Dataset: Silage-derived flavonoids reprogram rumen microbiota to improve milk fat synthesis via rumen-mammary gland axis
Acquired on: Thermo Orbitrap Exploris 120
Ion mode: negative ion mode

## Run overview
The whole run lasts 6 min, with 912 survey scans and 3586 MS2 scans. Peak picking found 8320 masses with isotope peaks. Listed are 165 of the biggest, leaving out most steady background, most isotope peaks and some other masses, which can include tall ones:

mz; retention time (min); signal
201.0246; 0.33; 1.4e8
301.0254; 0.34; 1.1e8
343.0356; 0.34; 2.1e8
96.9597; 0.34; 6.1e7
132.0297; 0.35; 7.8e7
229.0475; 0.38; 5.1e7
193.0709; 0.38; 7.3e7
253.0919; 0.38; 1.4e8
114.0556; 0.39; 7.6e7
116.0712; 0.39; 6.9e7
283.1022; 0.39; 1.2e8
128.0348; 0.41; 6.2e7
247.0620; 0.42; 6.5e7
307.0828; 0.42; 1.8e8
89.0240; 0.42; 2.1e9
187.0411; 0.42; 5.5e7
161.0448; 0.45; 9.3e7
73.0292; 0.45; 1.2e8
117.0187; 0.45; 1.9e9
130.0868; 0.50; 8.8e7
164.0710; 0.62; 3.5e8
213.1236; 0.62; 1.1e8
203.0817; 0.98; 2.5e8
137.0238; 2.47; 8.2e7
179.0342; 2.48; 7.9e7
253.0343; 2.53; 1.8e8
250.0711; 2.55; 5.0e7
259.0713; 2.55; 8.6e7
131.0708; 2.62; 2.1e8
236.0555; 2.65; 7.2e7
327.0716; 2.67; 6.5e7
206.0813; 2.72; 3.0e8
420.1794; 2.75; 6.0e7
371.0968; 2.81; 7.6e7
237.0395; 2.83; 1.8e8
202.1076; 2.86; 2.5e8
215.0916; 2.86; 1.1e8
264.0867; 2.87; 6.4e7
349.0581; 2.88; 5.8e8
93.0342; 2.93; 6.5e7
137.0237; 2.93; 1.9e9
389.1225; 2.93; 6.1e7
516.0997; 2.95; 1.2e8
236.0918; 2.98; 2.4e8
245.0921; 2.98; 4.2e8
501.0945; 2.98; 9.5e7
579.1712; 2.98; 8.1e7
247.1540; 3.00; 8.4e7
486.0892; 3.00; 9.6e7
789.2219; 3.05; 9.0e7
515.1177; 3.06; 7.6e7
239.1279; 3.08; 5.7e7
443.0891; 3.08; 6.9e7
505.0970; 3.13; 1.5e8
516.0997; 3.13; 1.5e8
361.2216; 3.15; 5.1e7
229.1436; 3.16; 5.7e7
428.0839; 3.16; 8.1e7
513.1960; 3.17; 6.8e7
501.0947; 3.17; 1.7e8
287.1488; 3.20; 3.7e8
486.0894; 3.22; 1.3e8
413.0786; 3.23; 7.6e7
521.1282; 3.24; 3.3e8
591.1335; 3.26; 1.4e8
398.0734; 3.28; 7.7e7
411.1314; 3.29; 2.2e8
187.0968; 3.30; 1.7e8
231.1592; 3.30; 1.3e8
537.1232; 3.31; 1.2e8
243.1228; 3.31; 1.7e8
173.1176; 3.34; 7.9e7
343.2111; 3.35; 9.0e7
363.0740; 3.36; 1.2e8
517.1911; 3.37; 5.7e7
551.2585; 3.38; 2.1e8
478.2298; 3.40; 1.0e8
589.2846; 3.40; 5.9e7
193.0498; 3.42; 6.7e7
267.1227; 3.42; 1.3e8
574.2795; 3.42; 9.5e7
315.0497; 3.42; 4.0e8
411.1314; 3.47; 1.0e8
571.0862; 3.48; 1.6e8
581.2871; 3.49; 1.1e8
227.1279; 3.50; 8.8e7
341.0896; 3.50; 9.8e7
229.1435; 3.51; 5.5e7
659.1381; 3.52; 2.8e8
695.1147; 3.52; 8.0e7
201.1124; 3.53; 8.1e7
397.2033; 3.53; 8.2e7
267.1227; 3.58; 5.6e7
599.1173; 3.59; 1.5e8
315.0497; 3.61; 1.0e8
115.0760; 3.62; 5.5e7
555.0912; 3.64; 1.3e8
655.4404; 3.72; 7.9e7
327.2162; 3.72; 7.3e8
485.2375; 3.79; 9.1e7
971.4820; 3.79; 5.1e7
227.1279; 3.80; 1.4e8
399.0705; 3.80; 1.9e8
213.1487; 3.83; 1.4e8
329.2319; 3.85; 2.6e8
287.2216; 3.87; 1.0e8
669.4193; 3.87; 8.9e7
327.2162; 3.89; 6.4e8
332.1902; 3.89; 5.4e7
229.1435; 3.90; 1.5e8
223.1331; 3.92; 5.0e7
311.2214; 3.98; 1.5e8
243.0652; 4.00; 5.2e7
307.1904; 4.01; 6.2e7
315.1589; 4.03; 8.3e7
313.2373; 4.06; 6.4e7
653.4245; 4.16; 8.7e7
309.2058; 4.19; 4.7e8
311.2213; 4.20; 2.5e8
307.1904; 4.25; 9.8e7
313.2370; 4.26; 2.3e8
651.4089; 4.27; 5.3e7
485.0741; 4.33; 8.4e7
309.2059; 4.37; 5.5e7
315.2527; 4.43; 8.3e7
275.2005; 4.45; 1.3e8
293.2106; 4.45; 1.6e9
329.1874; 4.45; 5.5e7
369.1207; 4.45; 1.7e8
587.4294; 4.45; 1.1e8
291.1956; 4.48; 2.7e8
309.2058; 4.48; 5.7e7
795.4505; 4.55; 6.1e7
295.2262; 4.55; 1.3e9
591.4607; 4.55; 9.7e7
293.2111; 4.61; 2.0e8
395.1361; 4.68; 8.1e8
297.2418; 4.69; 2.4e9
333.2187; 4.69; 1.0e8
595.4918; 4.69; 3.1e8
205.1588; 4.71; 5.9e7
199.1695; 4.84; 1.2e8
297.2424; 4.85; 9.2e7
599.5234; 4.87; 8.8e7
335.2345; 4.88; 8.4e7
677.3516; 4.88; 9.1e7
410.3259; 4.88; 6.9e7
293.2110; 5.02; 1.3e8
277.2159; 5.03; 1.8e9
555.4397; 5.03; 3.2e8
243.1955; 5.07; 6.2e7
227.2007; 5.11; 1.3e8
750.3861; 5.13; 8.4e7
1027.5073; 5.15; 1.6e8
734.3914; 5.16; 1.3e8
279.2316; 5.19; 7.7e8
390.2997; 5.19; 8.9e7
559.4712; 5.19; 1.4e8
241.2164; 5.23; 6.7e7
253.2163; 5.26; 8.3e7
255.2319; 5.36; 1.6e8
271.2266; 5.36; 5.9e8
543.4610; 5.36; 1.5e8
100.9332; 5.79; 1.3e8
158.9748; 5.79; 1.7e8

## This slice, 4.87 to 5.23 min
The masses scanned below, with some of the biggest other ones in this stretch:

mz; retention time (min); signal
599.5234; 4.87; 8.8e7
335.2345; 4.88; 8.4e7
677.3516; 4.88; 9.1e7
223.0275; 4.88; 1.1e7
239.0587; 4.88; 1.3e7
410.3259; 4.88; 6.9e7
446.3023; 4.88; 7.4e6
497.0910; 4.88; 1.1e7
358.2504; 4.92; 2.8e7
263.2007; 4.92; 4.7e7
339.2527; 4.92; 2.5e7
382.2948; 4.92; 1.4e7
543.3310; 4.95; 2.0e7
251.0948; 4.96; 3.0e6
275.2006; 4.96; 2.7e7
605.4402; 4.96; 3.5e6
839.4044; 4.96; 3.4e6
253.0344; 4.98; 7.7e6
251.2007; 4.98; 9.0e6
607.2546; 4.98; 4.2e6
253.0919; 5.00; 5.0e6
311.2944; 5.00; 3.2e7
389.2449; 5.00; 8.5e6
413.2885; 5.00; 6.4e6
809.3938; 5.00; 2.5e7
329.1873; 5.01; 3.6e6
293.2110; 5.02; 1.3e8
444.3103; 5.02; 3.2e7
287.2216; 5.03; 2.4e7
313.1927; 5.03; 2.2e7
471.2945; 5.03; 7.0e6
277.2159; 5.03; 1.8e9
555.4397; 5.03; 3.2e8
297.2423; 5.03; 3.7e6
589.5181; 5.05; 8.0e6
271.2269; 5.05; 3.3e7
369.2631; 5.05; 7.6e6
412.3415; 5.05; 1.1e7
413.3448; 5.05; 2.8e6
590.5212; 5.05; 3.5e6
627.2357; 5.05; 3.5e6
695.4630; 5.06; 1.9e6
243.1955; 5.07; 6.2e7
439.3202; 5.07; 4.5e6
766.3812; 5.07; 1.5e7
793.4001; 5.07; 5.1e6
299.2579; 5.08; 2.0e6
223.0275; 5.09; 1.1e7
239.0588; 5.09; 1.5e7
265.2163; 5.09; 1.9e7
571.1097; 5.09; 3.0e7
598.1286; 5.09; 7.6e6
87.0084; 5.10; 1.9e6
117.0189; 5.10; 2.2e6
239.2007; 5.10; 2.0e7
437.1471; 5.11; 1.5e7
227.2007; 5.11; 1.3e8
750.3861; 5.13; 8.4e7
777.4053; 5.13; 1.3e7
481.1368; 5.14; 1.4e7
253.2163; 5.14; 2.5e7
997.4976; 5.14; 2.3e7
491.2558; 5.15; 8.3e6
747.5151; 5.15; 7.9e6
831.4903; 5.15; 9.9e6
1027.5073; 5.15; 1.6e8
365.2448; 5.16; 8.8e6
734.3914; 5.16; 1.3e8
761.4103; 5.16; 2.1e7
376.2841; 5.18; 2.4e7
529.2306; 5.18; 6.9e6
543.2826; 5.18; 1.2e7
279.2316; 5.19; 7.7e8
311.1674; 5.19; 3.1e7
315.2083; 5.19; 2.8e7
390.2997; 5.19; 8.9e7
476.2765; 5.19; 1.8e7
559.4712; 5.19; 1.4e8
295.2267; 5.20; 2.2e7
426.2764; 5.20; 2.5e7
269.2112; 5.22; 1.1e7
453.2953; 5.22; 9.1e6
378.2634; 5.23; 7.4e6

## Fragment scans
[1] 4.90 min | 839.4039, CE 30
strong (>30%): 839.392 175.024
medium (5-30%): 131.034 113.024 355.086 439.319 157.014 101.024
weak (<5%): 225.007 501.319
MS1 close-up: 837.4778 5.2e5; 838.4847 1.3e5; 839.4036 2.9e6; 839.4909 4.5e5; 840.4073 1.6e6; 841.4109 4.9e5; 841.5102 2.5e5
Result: [M-H]- of C42H64O17; a weak lead is CC1(C)CCC2(C(=O)O)CCC3(C)C(=CCC4C5(C)CC(O)C(OC6OC(CO)C(O)C(OC7OC(C(=O)O)C(O)C(O)C7O)C6O)C(C)(C(=O)O)C5CCC43C)C2C1 or something close to it. Confidence 0.52.
Fragment ions: 101.024: C4H5O3- | 113.024: C5H5O3- | 131.034: C5H7O4- | 157.014: C6H5O5- | 175.024: C6H7O6- | 355.086: C12H19O12- | 439.319: C29H43O3- | 501.319: C30H45O6-

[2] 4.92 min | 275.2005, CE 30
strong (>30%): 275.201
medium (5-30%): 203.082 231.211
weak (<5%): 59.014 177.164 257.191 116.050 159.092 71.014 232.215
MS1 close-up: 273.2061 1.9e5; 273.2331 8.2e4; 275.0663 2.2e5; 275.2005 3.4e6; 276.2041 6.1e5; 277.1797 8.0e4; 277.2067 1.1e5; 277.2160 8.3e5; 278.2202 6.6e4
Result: Ion formula C18H27O2-; adduct and structure open. Confidence 0.99. Likely class: Fatty Acyls.
Fragment ions: 59.014: C2H3O2- | 71.014: C3H3O2- | 177.164: C13H21- (loss of C5H6O2) | 231.211: C17H27- (loss of CO2) | 257.191: C18H25O- (loss of H2O) | 275.201: C18H27O2- precursor

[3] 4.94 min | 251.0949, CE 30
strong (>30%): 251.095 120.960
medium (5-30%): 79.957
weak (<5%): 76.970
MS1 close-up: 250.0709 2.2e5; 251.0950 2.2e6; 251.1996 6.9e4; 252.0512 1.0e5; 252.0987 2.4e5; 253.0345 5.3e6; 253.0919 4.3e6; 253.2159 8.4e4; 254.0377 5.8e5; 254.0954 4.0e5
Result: [M-H]- of C10H20O5S; a weak lead is 2-octoxy-2-oxoethanesulfonic acid, CCCCCCCCOC(=O)CS(=O)(=O)O or something close to it. Confidence 0.50. Likely class: Organic sulfonic acids and derivatives.
Candidates for C10H20O5S [M-H]-, with the chance of each: 2-octoxy-2-oxoethanesulfonic acid, CCCCCCCCOC(=O)CS(=O)(=O)O 0.46 | 2-(6-methylheptoxy)-2-oxoethanesulfonic acid, CC(C)CCCCCOC(=O)CS(=O)(=O)O 0.06 | CCCCC(CC)COC(=O)CS(=O)(=O)O (in silico) 0.05 | not listed 0.43
Fragment ions: 76.970: CHO2S- (loss of C9H18O3) | 120.960: C2HO4S- (loss of C8H18O) | 251.095: C10H19O5S- precursor

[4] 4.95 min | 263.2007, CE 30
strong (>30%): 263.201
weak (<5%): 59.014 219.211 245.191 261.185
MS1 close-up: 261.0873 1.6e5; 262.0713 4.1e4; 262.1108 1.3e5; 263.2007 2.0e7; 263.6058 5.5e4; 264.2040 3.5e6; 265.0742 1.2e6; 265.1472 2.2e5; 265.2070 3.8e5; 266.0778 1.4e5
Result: A weak lead: FA 17:3, C17H28O2, [M-H]-. Confidence 0.59.
Fragment ions: 59.014: C2H3O2- | 219.211: C16H27- (loss of CO2) | 245.191: C17H25O- (loss of H2O) | 263.201: C17H27O2- precursor

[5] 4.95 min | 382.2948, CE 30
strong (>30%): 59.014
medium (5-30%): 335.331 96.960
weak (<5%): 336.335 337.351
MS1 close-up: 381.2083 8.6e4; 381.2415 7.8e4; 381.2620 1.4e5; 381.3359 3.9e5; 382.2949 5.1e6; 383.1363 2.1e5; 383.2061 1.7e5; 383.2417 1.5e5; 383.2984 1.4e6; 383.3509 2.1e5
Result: Likely formula C22H41NO4 ([M-H]-, ion C22H40NO4-). Confidence 0.71.
Fragment ions: 59.014: C2H3O2-

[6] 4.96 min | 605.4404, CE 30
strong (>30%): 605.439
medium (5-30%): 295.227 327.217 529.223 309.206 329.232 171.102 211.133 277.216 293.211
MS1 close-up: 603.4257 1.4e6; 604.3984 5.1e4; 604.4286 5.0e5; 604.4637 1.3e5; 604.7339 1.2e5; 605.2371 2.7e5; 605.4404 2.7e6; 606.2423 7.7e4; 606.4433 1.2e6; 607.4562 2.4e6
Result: Tentative composition C36H61O7-. Confidence 0.56.
Fragment ions: 171.102: C9H15O3- | 211.133: C12H19O3- | 277.216: C18H29O2- | 293.211: C18H29O3- | 295.227: C18H31O3- | 309.206: C18H29O4- | 327.217: C18H31O5- | 329.232: C18H33O5- | 605.439: C36H61O7- precursor

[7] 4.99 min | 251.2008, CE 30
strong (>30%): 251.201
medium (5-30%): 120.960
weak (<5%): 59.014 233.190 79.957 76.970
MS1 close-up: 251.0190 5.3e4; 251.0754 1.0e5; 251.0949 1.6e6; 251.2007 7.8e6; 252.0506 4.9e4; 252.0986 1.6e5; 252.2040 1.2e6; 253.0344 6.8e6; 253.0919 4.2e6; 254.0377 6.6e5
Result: Ion formula C16H27O2-; adduct and structure open.

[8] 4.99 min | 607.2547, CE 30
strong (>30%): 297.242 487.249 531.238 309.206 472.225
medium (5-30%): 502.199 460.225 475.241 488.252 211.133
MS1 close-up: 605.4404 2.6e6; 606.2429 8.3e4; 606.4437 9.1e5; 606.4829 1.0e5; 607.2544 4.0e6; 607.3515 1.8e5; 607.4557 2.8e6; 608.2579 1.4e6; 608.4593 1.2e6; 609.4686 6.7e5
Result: Formula: undetermined. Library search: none.

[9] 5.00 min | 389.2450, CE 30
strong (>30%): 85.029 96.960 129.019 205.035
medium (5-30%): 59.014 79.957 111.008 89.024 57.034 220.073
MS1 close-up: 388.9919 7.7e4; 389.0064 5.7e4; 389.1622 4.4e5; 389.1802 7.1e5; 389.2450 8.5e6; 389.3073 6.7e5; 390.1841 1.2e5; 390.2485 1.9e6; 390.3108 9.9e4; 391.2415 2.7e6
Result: Low-mass fragments fit 129.019 C5H5O4-, 111.008 C5H3O3-, 89.024 C3H5O3-, 85.029 C4H5O2-, 59.014 C2H3O2-, 57.034 C3H5O-. Possible markers: 89.024 (lactate). Formula: undetermined. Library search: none.

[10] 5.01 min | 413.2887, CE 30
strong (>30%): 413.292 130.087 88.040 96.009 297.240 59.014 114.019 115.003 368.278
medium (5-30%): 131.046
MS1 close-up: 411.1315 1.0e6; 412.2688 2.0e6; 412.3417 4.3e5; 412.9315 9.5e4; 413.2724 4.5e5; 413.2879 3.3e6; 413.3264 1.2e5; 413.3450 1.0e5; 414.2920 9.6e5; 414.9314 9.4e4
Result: Low-mass fragments fit 130.087 C6H12NO2-, 115.003 C4H3O4-, 114.019 C4H4NO3-, 96.009 C4H2NO2-, 88.040 C3H6NO2-, 59.014 C2H3O2-. Formula: undetermined. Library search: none.

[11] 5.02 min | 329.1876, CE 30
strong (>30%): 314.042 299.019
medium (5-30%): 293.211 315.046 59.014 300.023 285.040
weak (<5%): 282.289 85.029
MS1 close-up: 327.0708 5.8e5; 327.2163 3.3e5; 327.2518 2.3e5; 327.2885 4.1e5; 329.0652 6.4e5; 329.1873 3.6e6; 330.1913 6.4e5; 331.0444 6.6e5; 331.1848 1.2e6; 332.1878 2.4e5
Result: Ion formula C18H30ClO3-; adduct and structure open. This ion alone may not settle the call.

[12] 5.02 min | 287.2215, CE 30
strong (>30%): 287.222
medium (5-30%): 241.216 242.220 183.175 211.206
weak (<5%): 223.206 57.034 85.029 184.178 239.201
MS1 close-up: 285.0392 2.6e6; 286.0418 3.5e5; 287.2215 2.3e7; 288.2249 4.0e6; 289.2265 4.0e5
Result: Ion formula C16H31O4-; adduct and structure open. Confidence 1.00. Likely class: Fatty Acyls.
Fragment ions: 57.034: C3H5O- | 85.029: C4H5O2- | 183.175: C12H23O- (loss of C4H8O3) | 211.206: C14H27O- (loss of C2H4O3) | 223.206: C15H27O- (loss of CH2O2 + H2O) | 239.201: C15H27O2- (loss of CH4O2) | 241.216: C15H29O2- (loss of CH2O2) | 287.222: C16H31O4- precursor

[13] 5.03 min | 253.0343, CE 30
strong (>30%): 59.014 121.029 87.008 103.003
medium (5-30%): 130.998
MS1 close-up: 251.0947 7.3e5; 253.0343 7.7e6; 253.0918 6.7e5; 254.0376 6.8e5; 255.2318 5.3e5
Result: Ion formula C11H9O7-; adduct and structure open. Confidence 1.00. Likely class: Benzene and substituted derivatives.
Fragment ions: 59.014: C2H3O2- (loss of C9H6O5) | 87.008: C3H3O3- (loss of C8H6O4) | 103.003: C3H3O4- (loss of C8H6O3) | 121.029: C7H5O2- (loss of C4H4O5) | 130.998: C4H3O5- (loss of C7H6O2)

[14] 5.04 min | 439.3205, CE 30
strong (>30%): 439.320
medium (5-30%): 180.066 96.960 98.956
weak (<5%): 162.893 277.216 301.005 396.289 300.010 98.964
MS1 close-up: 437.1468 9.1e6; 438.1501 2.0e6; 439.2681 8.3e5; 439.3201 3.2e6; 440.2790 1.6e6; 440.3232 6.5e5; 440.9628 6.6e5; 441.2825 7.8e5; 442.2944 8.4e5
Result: Formula: undetermined. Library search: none.

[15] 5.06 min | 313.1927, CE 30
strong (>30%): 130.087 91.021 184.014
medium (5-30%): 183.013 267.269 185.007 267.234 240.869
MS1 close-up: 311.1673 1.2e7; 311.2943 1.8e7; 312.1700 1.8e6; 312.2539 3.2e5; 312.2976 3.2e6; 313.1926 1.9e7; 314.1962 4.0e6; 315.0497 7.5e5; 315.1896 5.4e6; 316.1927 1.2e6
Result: Ion formula C18H30ClO2-; adduct and structure open. This ion alone may not settle the call.

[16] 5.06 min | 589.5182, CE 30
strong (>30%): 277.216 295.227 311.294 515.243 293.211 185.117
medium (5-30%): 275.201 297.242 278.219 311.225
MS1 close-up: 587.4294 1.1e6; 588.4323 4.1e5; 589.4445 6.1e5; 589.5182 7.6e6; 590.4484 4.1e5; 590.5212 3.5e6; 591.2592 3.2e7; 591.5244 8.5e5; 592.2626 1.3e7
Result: Likely formula C38H70O4 ([M-H]-, ion C38H69O4-). Confidence 0.96. Likely class: Fatty Acyls.
Fragment ions: 185.117: C10H17O3- | 275.201: C18H27O2- | 277.216: C18H29O2- | 293.211: C18H29O3- | 295.227: C18H31O3- | 297.242: C18H33O3- | 311.294: C20H39O2-

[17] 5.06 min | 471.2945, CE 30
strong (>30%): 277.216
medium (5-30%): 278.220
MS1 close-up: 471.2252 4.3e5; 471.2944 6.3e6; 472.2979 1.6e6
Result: Likely formula C25H44O8 ([M-H]-, ion C25H43O8-). Confidence 0.72.
Fragment ions: 277.216: C18H29O2- (loss of C7H14O6)

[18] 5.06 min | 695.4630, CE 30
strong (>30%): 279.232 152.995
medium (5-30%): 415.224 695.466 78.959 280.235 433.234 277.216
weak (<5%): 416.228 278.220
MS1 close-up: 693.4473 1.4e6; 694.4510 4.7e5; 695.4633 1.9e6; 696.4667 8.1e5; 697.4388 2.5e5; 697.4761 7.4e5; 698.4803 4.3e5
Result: The fragments point to phosphatidic acid: PA 18:2_18:2, C39H69O8P, [M-H]-.
Fragment ions: 78.959: O3P- | 152.995: C3H6O5P- | 277.216: C18H29O2- | 279.232: C18H31O2- | 415.224: C21H36O6P- | 433.234: C21H38O7P- | 695.466: C39H68O8P- precursor

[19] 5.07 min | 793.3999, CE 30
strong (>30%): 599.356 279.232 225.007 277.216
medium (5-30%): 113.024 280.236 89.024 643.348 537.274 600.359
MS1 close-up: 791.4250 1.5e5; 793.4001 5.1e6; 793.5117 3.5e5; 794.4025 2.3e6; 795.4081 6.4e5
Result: Low-mass fragments fit 113.024 C5H5O3-, 89.024 C3H5O3-. Possible markers: 113.024 (hexuronic acid or hexose fragment), 89.024 (lactate). Formula: undetermined. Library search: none.

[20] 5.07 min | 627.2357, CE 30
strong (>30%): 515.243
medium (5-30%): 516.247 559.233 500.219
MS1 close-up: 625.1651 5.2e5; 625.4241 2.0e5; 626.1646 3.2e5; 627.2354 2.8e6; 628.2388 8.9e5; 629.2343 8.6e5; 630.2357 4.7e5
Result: Tentative composition C35H36ClN4O5-. Confidence 0.51.
Fragment ions: 500.219: C32H28N4O2-• | 515.243: C33H31N4O2- (loss of C2H5ClO3)

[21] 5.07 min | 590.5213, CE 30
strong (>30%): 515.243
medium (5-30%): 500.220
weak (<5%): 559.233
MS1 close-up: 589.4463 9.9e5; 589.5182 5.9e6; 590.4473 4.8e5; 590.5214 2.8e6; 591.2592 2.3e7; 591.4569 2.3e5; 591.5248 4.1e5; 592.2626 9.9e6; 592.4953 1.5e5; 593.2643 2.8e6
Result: Ion formula C38H69O4-; adduct and structure open. The selected precursor is its M+1 isotope peak. The spectrum may be mixed.

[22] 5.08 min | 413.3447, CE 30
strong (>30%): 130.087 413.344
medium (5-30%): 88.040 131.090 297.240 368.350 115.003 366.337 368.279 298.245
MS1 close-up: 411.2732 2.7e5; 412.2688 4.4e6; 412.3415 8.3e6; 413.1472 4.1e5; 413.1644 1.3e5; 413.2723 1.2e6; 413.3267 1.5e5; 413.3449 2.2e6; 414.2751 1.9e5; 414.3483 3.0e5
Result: Likely formula C24H47NO4 ([M-H]-, ion C24H46NO4-). Confidence 0.93. Likely class: Carboxylic acids and derivatives. The selected precursor is its M+1 isotope peak.

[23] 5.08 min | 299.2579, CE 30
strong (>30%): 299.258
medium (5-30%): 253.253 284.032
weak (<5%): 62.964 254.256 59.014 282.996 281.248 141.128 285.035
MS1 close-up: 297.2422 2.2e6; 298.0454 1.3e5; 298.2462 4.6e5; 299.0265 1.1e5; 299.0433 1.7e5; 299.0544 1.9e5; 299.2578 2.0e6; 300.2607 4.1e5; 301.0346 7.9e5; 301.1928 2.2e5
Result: Ion formula C18H35O3-; adduct and structure open. Confidence 1.00.
Fragment ions: 59.014: C2H3O2- | 141.128: C9H17O- (loss of C9H18O2) | 253.253: C17H33O- (loss of CH2O2) | 281.248: C18H33O2- (loss of H2O) | 299.258: C18H35O3- precursor

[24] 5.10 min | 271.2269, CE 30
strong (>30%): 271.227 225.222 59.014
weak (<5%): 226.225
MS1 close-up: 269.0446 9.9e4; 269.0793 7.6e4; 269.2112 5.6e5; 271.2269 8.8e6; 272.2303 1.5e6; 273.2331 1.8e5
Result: Ion formula C16H31O3-; adduct and structure open. Confidence 1.00. Likely class: Fatty Acyls.
Fragment ions: 59.014: C2H3O2- | 225.222: C15H29O- (loss of CH2O2) | 271.227: C16H31O3- precursor

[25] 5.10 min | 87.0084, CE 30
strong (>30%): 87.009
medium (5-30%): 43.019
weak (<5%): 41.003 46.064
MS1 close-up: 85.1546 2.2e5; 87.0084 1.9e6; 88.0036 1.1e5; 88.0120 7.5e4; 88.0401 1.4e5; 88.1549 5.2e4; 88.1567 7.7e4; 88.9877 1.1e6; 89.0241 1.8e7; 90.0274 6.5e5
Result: Ion formula C3H3O3-; adduct and structure open. Possibly formed in the source. Confidence 1.00.
Fragment ions: 41.003: C2HO- (loss of CH2O2) | 43.019: C2H3O- (loss of CO2) | 87.009: C3H3O3- precursor

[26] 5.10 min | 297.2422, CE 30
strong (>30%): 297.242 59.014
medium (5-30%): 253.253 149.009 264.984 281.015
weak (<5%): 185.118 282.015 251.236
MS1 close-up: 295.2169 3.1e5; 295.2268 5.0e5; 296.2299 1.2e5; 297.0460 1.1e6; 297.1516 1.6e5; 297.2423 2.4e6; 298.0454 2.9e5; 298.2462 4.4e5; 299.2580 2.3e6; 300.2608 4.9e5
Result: Ion formula C18H33O3-; adduct and structure open. Confidence 1.00.
Fragment ions: 59.014: C2H3O2- | 185.118: C10H17O3- (loss of C8H16) | 251.236: C17H31O- (loss of CH2O2) | 253.253: C17H33O- (loss of CO2) | 297.242: C18H33O3- precursor

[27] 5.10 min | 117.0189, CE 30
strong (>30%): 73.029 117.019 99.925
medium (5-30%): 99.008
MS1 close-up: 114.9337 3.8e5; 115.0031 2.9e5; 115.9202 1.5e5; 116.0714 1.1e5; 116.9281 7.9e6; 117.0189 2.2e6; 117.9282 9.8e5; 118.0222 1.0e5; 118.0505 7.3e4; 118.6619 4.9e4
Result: Likely formula C4H6O4 ([M-H]-, ion C4H5O4-). Confidence 0.99.
Candidates for C4H6O4 [M-H]-, with the chance of each: Succinic acid, O=C(O)CCC(=O)O 0.38 | not listed 0.62
Fragment ions: 73.029: C3H5O2- (loss of CO2) | 99.008: C4H3O3- (loss of H2O) | 117.019: C4H5O4- precursor

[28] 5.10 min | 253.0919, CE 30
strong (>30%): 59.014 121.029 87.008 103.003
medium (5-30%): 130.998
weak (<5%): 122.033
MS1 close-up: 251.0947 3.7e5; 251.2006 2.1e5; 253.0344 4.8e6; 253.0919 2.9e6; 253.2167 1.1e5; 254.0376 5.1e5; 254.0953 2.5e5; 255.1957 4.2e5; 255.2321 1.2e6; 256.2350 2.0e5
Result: Ion formula C9H17O8-; adduct and structure open. Confidence 0.99.
Candidates for C7H14O6 [M+CH3COO]-, with the chance of each: Quebrachitol, COC1C(O)C(O)C(O)C(O)C1O 0.10 | Methyl beta-galactoside, COC1OC(CO)C(O)C(O)C1O 0.04 | not listed 0.86
Fragment ions: 59.014: C2H3O2- (loss of C7H14O6) | 87.008: C3H3O3- (loss of C6H14O5) | 103.003: C3H3O4- (loss of C6H14O4) | 121.029: C7H5O2- | 130.998: C4H3O5-

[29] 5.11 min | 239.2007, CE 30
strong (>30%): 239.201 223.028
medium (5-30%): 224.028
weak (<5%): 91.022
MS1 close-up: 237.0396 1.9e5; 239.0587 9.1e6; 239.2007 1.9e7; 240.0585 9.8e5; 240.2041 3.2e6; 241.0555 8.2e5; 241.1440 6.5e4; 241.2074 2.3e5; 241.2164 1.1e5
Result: Likely formula C15H28O2 ([M-H]-, ion C15H27O2-).

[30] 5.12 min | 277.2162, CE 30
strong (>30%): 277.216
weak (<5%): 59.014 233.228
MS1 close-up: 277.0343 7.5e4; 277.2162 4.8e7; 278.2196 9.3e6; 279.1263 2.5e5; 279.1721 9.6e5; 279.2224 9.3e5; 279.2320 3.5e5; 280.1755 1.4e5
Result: Comes out with scan 15, and together they fit one molecule, C18H30O2, as [M+Cl]- there and [M-H]- here. So this ion is probably C18H29O2-.
Fragment ions: 59.014: C2H3O2- | 277.216: C18H29O2- precursor

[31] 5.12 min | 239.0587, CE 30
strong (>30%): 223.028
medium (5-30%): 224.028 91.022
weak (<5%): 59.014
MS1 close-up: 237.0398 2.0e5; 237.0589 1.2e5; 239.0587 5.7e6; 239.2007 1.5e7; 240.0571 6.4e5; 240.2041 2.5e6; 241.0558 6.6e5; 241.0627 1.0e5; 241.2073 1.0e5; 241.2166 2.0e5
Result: Ranked ion formulas (unconfirmed): C8H15O6S-, score 0.78. The first would be C8H16O6S as [M-H]-. If C8H15O6S-: peaks explained: 223.028 C7H11O6S-, 91.022 C3H7OS-, 59.014 C2H3O2-. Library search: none. The spectrum may be mixed.

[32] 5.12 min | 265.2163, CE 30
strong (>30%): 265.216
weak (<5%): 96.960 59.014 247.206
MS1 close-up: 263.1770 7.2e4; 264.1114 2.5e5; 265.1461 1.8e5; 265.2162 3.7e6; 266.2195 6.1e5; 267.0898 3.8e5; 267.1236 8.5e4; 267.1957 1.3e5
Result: Ion formula C17H29O2-; adduct and structure open.

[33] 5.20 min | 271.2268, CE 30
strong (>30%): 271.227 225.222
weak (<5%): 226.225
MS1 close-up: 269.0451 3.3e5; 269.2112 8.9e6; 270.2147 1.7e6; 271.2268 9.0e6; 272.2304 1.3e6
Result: Ion formula C16H31O3-; adduct and structure open. Confidence 1.00.
Fragment ions: 225.222: C15H29O- (loss of CH2O2) | 271.227: C16H31O3- precursor

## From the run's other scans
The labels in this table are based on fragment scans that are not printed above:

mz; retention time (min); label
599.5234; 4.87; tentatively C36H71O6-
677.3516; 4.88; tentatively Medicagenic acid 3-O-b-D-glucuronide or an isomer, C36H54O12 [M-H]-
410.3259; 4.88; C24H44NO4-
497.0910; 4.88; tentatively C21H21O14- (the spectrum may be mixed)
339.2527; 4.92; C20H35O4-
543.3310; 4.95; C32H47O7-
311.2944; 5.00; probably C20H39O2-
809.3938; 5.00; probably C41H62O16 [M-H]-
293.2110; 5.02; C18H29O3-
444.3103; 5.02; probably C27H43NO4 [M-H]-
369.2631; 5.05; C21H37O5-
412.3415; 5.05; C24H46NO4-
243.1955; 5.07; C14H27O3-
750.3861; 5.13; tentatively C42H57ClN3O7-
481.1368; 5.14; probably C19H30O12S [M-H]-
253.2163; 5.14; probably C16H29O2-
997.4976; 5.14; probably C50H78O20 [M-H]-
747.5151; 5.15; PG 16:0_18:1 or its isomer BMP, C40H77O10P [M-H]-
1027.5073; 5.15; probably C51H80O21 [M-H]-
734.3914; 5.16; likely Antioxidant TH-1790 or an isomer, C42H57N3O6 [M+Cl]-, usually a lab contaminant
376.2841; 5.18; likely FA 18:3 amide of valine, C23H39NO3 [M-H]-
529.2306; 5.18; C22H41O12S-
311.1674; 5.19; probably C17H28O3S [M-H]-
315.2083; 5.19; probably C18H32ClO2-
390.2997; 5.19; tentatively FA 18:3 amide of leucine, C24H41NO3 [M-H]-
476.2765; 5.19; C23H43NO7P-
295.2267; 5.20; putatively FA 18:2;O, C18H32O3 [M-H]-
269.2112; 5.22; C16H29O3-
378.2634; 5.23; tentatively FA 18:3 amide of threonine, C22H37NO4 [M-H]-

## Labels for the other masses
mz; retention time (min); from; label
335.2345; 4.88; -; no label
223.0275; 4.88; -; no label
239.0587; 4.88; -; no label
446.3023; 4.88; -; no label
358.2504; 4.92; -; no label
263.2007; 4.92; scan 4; tentatively FA 17:3, C17H28O2 [M-H]-
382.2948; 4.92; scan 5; probably C22H41NO4 [M-H]-
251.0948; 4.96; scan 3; tentatively 2-octoxy-2-oxoethanesulfonic acid or an isomer, C10H20O5S [M-H]-, usually a lab contaminant
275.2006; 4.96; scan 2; C18H27O2-
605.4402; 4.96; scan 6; tentatively C36H61O7-
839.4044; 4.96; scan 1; tentatively CC1(C)CCC2(C(=O)O)CCC3(C)C(=CCC4C5(C)CC(O)C(OC6OC(CO)C(O)C(OC7OC(C(=O)O)C(O)C(O)C7O)C6O)C(C)(C(=O)O)C5CCC43C)C2C1 or an isomer, C42H64O17 [M-H]-
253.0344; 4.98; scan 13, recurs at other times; C11H9O7- (perhaps background, or a peak's tail)
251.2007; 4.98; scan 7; probably C16H27O2-
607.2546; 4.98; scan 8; no label
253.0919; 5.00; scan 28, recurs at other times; C9H17O8- (perhaps background, or a peak's tail)
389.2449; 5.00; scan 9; no label
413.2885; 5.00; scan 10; no label
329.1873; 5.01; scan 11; probably C18H30ClO3-
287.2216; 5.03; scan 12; C16H31O4-
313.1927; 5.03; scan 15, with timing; probably [M+Cl]- of the molecule that gives 277.2159 (C18H30O2)
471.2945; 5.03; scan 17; probably C25H44O8 [M-H]-
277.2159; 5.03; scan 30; C18H29O2-, which with 313.1927 and 555.4397 fits [M-H]- of C18H30O2
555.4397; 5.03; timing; probably [2M-H]- of the molecule that gives 277.2159 (C18H30O2)
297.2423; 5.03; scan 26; C18H33O3-
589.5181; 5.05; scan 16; probably C38H70O4 [M-H]-
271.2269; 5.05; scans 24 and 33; C16H31O3-
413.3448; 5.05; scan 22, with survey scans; probably an isotope peak of 412.3415
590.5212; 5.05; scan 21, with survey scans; probably an isotope peak of 589.5181
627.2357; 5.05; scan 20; tentatively C35H36ClN4O5-
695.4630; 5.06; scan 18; PA 18:2_18:2, C39H69O8P [M-H]-
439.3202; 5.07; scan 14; no label
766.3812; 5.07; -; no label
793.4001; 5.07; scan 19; no label
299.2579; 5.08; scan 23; C18H35O3-
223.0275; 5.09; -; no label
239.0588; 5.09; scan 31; no label
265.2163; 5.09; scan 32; probably C17H29O2-
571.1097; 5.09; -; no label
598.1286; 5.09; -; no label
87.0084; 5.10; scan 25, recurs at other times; C3H3O3- (perhaps background, or a peak's tail)
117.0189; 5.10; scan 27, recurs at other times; probably C4H6O4 [M-H]- (perhaps background, or a peak's tail)
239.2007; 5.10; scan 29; probably C15H28O2 [M-H]-
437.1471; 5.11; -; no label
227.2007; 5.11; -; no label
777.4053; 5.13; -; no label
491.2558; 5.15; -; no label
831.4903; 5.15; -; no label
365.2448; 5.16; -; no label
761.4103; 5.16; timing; probably [M+NO3]- of the molecule that gives 734.3914 (likely Antioxidant TH-1790 or an isomer), usually a lab contaminant
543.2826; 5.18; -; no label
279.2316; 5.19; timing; probably [M-H]- of the molecule that gives 315.2083 (C18H32O2)
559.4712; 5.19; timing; probably [2M-H]- of the molecule that gives 315.2083 (C18H32O2)
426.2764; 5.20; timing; probably [M+Cl]- of the molecule that gives 390.2997 (tentatively FA 18:3 amide of leucine)
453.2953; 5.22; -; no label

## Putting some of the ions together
- At 5.03 min, 3 masses probably come from one molecule, C18H30O2: 277.2159 [M-H]-, 313.1927 [M+Cl]- and 555.4397 [2M-H]-.
- At 5.16 min, 2 masses probably come from one molecule, likely Antioxidant TH-1790 or an isomer (C42H57N3O6), usually a lab contaminant: 734.3914 [M+Cl]- and 761.4103 [M+NO3]-.
- At 5.19 min, 2 masses probably come from one molecule, tentatively FA 18:3 amide of leucine (C24H41NO3): 390.2997 [M-H]- and 426.2764 [M+Cl]-.
- At 5.19 min, 3 masses probably come from one molecule, C18H32O2: 315.2083 [M+Cl]-, 279.2316 [M-H]- and 559.4712 [2M-H]-.